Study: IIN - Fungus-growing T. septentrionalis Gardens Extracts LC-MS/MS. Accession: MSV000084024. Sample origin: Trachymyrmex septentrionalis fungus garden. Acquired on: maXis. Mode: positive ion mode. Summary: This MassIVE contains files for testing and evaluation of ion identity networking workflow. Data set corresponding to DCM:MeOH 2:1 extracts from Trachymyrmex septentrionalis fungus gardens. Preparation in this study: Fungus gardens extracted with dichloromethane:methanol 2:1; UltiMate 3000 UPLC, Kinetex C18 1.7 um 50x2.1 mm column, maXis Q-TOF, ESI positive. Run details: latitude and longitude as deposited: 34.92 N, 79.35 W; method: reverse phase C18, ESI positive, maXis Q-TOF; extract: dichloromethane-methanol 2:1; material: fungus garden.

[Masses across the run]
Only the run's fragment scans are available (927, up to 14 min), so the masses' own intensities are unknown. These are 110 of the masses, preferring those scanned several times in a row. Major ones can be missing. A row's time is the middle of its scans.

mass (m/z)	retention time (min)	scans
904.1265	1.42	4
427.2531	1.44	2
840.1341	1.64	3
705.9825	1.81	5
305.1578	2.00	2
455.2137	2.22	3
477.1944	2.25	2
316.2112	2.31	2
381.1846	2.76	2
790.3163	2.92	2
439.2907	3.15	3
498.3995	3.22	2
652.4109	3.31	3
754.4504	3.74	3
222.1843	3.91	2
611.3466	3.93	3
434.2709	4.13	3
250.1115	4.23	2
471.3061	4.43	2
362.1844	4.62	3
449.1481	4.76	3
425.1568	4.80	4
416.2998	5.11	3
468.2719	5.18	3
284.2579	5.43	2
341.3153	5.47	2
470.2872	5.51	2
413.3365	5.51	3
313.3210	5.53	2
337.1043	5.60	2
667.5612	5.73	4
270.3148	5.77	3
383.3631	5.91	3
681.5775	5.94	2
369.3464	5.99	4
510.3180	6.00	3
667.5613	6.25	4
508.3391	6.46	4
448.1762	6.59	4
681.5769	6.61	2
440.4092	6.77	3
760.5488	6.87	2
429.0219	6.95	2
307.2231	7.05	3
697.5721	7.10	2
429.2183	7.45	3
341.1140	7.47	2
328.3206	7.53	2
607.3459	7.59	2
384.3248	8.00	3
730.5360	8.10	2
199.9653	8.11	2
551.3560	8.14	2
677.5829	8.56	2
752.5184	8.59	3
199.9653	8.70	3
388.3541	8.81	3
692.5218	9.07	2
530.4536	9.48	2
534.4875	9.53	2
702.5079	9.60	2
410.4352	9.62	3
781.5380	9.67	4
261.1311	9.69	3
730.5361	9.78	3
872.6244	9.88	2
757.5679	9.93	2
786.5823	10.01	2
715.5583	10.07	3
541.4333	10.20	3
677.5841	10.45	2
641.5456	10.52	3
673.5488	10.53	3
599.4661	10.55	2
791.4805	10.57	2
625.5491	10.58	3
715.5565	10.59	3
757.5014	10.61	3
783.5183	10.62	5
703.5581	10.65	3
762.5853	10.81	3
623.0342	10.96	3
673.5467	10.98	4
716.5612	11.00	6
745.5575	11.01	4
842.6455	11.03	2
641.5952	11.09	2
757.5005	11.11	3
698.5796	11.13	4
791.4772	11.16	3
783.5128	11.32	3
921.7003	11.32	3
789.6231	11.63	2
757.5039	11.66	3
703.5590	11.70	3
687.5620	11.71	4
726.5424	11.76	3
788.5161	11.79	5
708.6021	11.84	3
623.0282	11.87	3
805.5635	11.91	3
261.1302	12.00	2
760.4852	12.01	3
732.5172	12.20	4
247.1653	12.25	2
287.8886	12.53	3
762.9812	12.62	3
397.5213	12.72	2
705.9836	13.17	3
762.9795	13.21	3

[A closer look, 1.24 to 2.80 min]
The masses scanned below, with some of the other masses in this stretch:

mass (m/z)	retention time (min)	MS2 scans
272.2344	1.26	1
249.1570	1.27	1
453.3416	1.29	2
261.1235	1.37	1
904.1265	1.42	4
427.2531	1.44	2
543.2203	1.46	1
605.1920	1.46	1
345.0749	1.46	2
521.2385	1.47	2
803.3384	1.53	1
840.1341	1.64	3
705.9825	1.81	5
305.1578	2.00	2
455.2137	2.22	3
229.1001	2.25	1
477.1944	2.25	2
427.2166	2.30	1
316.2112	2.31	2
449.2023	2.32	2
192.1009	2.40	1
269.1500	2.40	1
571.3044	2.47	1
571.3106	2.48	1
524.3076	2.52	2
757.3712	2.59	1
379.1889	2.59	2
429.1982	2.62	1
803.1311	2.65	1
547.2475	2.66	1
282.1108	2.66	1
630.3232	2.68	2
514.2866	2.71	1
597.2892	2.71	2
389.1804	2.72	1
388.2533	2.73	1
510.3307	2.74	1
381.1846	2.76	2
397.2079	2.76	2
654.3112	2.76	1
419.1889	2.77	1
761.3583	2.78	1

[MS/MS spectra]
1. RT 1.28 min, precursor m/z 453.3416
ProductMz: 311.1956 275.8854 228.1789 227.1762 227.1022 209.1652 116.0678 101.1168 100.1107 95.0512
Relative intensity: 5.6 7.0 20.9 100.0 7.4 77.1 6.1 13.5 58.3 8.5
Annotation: Ion formula C24H45N4O4+; adduct and structure open. Estimated probability 0.91.
Peak assignments:
  100.1107: C6H14N+
  209.1652: C12H21N2O+
  227.1022: C10H15N2O4+
  227.1762: C12H23N2O2+
  311.1956: C16H27N2O4+

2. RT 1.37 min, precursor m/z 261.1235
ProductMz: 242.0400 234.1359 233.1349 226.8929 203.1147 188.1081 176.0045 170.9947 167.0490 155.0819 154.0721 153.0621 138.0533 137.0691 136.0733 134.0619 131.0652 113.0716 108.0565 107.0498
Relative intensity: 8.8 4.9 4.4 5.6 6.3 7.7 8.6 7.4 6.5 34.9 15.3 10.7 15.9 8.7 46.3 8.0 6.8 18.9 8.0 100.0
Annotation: Likely cyclo(tyrosyl-prolyl), O=C1NC(Cc2ccc(O)cc2)C(=O)N2CCCC12 or a close isomer (C14H16N2O3, [M+H]+). Estimated probability 0.82. Class: Carboxylic acids and derivatives. A better scan would help confirm this.
Peak assignments:
  107.0498: C7H7O+
  113.0716: C5H9N2O+
  155.0819: C7H11N2O2+
  167.0490: C12H7O+
  188.1081: C12H14NO+ (C2H3NO2 lost)

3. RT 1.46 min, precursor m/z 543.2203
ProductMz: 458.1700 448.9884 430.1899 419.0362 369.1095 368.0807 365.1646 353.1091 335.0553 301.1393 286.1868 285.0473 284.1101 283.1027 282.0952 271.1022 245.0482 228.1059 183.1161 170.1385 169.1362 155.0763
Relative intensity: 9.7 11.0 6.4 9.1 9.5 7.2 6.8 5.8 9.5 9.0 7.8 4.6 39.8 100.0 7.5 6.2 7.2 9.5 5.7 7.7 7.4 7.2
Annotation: Ion formula C28H32N4NaO6+; adduct and structure open. This ion alone may not settle the call. Estimated probability 0.98.
Peak assignments:
  183.1161: C14H15+
  245.0482: C5H10N4NaO6+
  284.1101: C11H19NNaO6+
  285.0473: C12H10N2NaO5+
  353.1091: C17H18N2NaO5+

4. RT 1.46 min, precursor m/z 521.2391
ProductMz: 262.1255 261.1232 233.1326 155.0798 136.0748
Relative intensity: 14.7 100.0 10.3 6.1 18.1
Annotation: Ion formula C28H33N4O6+; adduct and structure open. Estimated probability 1.00. Class: Carboxylic acids and derivatives.
Peak assignments:
  136.0748: C8H10NO+
  233.1326: C18H17+
  261.1232: C14H17N2O3+

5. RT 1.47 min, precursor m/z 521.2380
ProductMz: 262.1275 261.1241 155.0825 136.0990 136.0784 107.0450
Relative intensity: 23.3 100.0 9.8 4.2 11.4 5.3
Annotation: Ion formula C28H33N4O6+; adduct and structure open. Estimated probability 1.00. Class: Carboxylic acids and derivatives.
Peak assignments:
  107.0450: C2H7N2O3+
  155.0825: C7H11N2O2+
  261.1241: C14H17N2O3+

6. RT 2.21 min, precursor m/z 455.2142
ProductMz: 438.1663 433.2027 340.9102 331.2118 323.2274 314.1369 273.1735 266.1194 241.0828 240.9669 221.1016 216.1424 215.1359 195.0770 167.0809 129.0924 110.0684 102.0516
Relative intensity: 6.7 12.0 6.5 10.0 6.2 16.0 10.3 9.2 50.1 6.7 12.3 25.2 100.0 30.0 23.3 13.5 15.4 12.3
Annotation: Ion formula C20H31N4O8+; adduct and structure open. A better scan would help confirm this.

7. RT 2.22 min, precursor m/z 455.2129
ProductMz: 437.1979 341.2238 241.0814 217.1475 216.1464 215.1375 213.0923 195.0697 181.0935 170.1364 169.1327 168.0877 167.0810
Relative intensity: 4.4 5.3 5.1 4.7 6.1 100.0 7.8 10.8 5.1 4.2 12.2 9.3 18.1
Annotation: Ion C20H31N4O8+, likely [M+H]+ of C20H30N4O8; structure open. Estimated probability 0.93. Class: Polypeptides.
Peak assignments:
  167.0810: C8H11N2O2+
  168.0877: C5H14NO5+
  169.1327: C9H17N2O+
  181.0935: C4H13N4O4+
  213.0923: C14H13O2+
  215.1375: C10H19N2O3+
  241.0814: C10H13N2O5+
Chance of each structure for C20H30N4O8 [M+H]+:
  CC(C)C(NC(=O)C1CCCN1C(=O)C(CCC(=O)O)NC(=O)C1CCC(=O)N1)C(=O)O (in silico): 0.22
  none of these: 0.78

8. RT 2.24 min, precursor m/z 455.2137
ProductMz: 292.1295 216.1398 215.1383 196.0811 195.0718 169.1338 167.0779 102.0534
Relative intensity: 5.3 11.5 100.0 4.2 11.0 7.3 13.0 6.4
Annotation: Ion C20H31N4O8+, likely [M+H]+ of C20H30N4O8; structure open. Estimated probability 0.93. Class: Polypeptides.
Peak assignments:
  169.1338: C9H17N2O+
  195.0718: C4H11N4O5+
  196.0811: C6H14NO6+
  215.1383: C10H19N2O3+
  292.1295: C14H18N3O4+
Chance of each structure for C20H30N4O8 [M+H]+:
  CC(C)C(NC(=O)C1CCCN1C(=O)C(CCC(=O)O)NC(=O)C1CCC(=O)N1)C(=O)O (in silico): 0.22
  none of these: 0.78

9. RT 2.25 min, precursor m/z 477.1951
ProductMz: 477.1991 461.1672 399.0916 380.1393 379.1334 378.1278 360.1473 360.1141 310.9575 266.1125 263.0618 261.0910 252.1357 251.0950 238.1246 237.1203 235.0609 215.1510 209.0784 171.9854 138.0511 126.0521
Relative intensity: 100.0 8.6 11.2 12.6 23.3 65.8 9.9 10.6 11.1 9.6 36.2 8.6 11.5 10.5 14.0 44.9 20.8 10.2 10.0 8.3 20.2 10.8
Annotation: Appears at about the same time as scan 7, and together they fit one molecule, C20H30N4O8, as [M+H]+ there and [M+Na]+ here. So this ion is probably C20H30N4NaO8+.
Peak assignments:
  171.9854: C3H3NNaO6+
  251.0950: C5H16N4NaO6+
  261.0910: C18H13O2+
  360.1141: C15H19N3NaO6+
  380.1393: C15H23N3NaO7+ (C5H7NO lost)
  461.1672: C19H26N4NaO8+ (CH4 lost)
  477.1991: C20H30N4NaO8+ precursor

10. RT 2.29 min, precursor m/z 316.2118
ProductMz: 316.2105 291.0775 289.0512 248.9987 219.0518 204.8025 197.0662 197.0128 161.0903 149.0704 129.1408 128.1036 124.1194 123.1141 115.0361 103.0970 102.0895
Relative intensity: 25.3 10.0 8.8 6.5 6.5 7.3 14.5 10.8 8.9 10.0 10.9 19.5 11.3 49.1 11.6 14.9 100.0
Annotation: Tentative composition C16H30NO5+. A better scan would help confirm this.

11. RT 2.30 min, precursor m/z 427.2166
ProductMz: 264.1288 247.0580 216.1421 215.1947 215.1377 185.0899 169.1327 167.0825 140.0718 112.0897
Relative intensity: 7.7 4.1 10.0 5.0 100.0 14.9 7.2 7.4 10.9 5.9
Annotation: Ion formula C19H31N4O7+; adduct and structure open. Estimated probability 0.90.
Peak assignments:
  140.0718: C7H10NO2+
  167.0825: C8H11N2O2+
  169.1327: C9H17N2O+
  215.1377: C10H19N2O3+
  247.0580: C8H11N2O7+
Chance of each structure for C19H32N4O8 [M+H-H2O]+:
  CC(C)C(NC(=O)C1CCCN1C(=O)C(NC(=O)C(N)CCC(=O)O)C(C)O)C(=O)O (in silico): 0.17
  none of these: 0.83

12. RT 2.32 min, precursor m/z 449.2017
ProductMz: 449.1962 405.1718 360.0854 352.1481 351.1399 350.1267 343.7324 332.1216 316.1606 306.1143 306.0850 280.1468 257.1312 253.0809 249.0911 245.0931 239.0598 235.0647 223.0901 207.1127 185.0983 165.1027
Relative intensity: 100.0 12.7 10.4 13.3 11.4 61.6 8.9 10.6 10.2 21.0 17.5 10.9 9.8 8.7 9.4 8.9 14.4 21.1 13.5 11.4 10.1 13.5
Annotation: Tentative composition C19H30N4NaO7+. This ion alone may not settle the call. Estimated probability 0.88.
Peak assignments:
  165.1027: C9H13N2O+
  235.0647: C4H12N4NaO6+
  249.0911: C17H13O2+
  405.1718: C17H26N4NaO6+ (C2H4O lost)
  449.1962: C19H30N4NaO7+ precursor

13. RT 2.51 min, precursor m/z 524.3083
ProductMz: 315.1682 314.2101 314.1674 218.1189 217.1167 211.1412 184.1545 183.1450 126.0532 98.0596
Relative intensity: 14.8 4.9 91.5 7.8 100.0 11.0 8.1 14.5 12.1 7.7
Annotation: Ion C25H42N5O7+, likely [M+H]+ of C25H41N5O7; structure open. Estimated probability 0.95. Class: Polypeptides.
Peak assignments:
  98.0596: C5H8NO+
  184.1545: C8H18N5+
  211.1412: C6H19N4O4+
  314.1674: C9H24N5O7+
  314.2101: C20H28NO2+
Chance of each structure for C25H41N5O7 [M+H]+:
  CCC(C)C(NC(=O)C1CCCN1)C(=O)N1CCCC1C(=O)N1CCCC1C(=O)NC(C(=O)O)C(C)O (in silico): 0.16
  CC(C)CC(NC(=O)C1CCCN1)C(=O)N1CCCC1C(=O)N1CCCC1C(=O)NC(C(=O)O)C(C)O (in silico): 0.08
  none of these: 0.76

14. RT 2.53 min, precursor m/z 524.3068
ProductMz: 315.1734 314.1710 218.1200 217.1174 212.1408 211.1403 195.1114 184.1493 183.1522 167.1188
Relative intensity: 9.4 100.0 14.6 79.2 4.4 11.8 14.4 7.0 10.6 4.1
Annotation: Ion C25H42N5O7+, likely [M+H]+ of C25H41N5O7; structure open. Estimated probability 0.95. Class: Polypeptides.
Peak assignments:
  167.1188: C9H15N2O+
  211.1403: C6H19N4O4+
  217.1174: C9H17N2O4+
  314.1710: C14H24N3O5+
Chance of each structure for C25H41N5O7 [M+H]+:
  CCC(C)C(NC(=O)C1CCCN1)C(=O)N1CCCC1C(=O)N1CCCC1C(=O)NC(C(=O)O)C(C)O (in silico): 0.16
  CC(C)CC(NC(=O)C1CCCN1)C(=O)N1CCCC1C(=O)N1CCCC1C(=O)NC(C(=O)O)C(C)O (in silico): 0.08
  none of these: 0.76

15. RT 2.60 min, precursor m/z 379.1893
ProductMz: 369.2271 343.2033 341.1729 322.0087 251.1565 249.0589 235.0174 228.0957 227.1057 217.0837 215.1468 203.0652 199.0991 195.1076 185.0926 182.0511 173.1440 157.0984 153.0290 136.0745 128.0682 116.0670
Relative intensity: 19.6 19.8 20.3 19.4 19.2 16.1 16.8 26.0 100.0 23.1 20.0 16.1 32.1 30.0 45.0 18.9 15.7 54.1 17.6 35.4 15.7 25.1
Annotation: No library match. No confident formula.

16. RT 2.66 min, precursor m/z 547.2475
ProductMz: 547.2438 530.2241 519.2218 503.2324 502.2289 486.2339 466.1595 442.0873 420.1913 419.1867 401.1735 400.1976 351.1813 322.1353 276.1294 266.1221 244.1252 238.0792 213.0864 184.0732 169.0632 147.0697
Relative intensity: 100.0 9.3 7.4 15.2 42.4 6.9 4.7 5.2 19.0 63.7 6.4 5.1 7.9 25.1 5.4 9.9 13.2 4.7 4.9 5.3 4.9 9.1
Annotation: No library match. Tentative formulas, best first: C24H39N2O12+, score 0.25. Neutral losses: NH3 to 530.2241, CH3NO to 502.2289.

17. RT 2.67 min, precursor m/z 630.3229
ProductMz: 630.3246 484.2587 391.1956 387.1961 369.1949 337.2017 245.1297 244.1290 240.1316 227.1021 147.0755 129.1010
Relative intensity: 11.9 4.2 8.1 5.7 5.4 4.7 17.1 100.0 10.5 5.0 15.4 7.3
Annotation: Ion C30H44N7O8+, likely [M+H]+ of C30H43N7O8; structure open. Estimated probability 0.94. Class: Polypeptides.
Peak assignments:
  147.0755: C5H11N2O3+
  630.3246: C30H44N7O8+ precursor
Chance of each structure for C30H43N7O8 [M+H]+:
  NCCCCC(NC(=O)C1CCC(=O)N1)C(=O)NC(Cc1ccccc1)C(=O)N1CCCC1C(=O)NC(CCC(N)=O)C(=O)O (in silico): 0.23
  none of these: 0.77

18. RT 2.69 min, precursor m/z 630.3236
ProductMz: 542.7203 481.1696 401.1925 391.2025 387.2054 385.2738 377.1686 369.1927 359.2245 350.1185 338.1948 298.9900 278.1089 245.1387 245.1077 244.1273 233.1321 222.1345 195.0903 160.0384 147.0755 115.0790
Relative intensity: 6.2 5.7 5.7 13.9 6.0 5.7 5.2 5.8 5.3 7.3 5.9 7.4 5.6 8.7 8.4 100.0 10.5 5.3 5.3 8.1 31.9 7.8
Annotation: Ion C30H44N7O8+, likely [M+H]+ of C30H43N7O8; structure open. Estimated probability 0.92. Class: Polypeptides. A better scan would help confirm this.
Peak assignments:
  147.0755: C5H11N2O3+
  160.0384: C9H6NO2+
  195.0903: C13H11N2+
  233.1321: C18H17+
  278.1089: C8H16N5O6+
  350.1185: C13H16N7O5+
Chance of each structure for C30H43N7O8 [M+H]+:
  NCCCCC(NC(=O)C1CCC(=O)N1)C(=O)NC(Cc1ccccc1)C(=O)N1CCCC1C(=O)NC(CCC(N)=O)C(=O)O (in silico): 0.21
  none of these: 0.79

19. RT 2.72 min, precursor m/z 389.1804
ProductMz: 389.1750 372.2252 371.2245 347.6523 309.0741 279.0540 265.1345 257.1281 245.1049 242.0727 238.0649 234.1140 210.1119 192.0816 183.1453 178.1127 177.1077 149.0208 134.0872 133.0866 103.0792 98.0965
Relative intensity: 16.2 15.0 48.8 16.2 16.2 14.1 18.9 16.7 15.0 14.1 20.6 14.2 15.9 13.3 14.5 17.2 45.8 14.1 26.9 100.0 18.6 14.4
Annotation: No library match. No confident formula. Low-mass fragments fit 98.0965 C6H12N+.

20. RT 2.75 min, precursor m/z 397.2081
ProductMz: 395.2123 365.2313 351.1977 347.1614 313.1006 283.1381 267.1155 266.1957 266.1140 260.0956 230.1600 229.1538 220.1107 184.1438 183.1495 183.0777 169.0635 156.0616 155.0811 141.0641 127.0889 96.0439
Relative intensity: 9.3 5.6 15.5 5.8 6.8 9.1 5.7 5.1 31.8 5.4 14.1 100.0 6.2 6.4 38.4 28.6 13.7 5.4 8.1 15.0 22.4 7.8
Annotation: Ion C18H29N4O6+, likely [M+H]+ of C18H28N4O6; structure open. Estimated probability 0.91. Class: Polypeptides.
Peak assignments:
  96.0439: C5H6NO+
  155.0811: C7H11N2O2+
  183.0777: C8H11N2O3+
  183.1495: C10H19N2O+
  184.1438: C9H18N3O+
  220.1107: C16H14N+
  229.1538: C11H21N2O3+
  266.1140: C12H16N3O4+
  283.1381: C12H19N4O4+
Chance of each structure for C18H28N4O6 [M+H]+:
  CCC(C)C(NC(=O)C1CCCN1C(=O)CNC(=O)C1CCC(=O)N1)C(=O)O (in silico): 0.12
  CC(C)CC(NC(=O)C1CCCN1C(=O)CNC(=O)C1CCC(=O)N1)C(=O)O (in silico): 0.06
  none of these: 0.82

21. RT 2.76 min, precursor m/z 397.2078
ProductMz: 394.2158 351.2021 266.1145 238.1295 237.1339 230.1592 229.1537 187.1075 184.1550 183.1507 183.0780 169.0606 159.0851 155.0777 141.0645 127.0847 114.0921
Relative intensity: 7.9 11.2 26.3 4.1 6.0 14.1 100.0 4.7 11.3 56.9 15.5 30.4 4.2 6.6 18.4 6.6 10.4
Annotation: Ion C18H29N4O6+, likely [M+H]+ of C18H28N4O6; structure open. Estimated probability 0.93. Class: Polypeptides.
Peak assignments:
  114.0921: C6H12NO+
  141.0645: C6H9N2O2+
  169.0606: C7H9N2O3+
  183.1507: C10H19N2O+
  187.1075: C8H15N2O3+
  229.1537: C11H21N2O3+
  238.1295: C9H20NO6+
  266.1145: C12H16N3O4+
  351.2021: C17H27N4O4+ (CH2O2 lost)
Chance of each structure for C18H28N4O6 [M+H]+:
  CCC(C)C(NC(=O)C1CCCN1C(=O)CNC(=O)C1CCC(=O)N1)C(=O)O (in silico): 0.12
  CC(C)CC(NC(=O)C1CCCN1C(=O)CNC(=O)C1CCC(=O)N1)C(=O)O (in silico): 0.06
  none of these: 0.82

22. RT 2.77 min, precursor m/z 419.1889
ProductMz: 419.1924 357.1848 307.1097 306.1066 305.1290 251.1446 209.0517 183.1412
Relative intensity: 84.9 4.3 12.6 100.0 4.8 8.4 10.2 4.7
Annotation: Appears at about the same time as scan 20, and together they fit one molecule, C18H28N4O6, as [M+H]+ there and [M+Na]+ here. That would make the ion C18H28N4NaO6+.

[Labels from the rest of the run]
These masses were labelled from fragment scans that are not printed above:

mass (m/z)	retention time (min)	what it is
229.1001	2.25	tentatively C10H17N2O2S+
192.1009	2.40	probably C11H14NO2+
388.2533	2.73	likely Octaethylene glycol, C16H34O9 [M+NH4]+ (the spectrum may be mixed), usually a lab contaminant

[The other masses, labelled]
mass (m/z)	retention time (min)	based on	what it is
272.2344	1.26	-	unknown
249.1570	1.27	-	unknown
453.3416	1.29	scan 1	C24H45N4O4+
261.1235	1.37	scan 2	likely cyclo(tyrosyl-prolyl) or an isomer, C14H16N2O3 [M+H]+
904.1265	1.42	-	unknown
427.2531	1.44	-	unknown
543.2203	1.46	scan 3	probably C28H32N4NaO6+
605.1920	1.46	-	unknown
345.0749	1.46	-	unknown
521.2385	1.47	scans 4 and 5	C28H33N4O6+
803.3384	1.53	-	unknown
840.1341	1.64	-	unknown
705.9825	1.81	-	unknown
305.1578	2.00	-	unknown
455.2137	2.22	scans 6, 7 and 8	probably C20H30N4O8 [M+H]+
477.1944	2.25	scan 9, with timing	probably [M+Na]+ of the molecule that gives 455.2137 (C20H30N4O8)
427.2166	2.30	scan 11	C19H31N4O7+
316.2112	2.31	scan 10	tentatively C16H30NO5+
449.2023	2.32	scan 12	tentatively C19H30N4NaO7+
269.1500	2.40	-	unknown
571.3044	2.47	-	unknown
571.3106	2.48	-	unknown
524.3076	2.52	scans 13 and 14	probably C25H41N5O7 [M+H]+
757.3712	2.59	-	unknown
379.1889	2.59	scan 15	unknown
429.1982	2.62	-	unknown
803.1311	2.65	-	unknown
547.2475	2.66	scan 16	unknown
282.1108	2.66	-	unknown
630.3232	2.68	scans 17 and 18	probably C30H43N7O8 [M+H]+
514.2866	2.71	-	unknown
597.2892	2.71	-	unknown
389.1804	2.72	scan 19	unknown
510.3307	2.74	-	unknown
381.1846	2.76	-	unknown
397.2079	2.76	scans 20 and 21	probably C18H28N4O6 [M+H]+
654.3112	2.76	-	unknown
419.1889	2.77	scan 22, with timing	probably [M+Na]+ of the molecule that gives 397.2079 (C18H28N4O6)
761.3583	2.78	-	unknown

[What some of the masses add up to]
- At 2.22 min, 2 masses probably come from one molecule, C20H30N4O8: 455.2137 [M+H]+ and 477.1944 [M+Na]+.
- At 2.76 min, 2 masses probably come from one molecule, C18H28N4O6: 397.2079 [M+H]+ and 419.1889 [M+Na]+.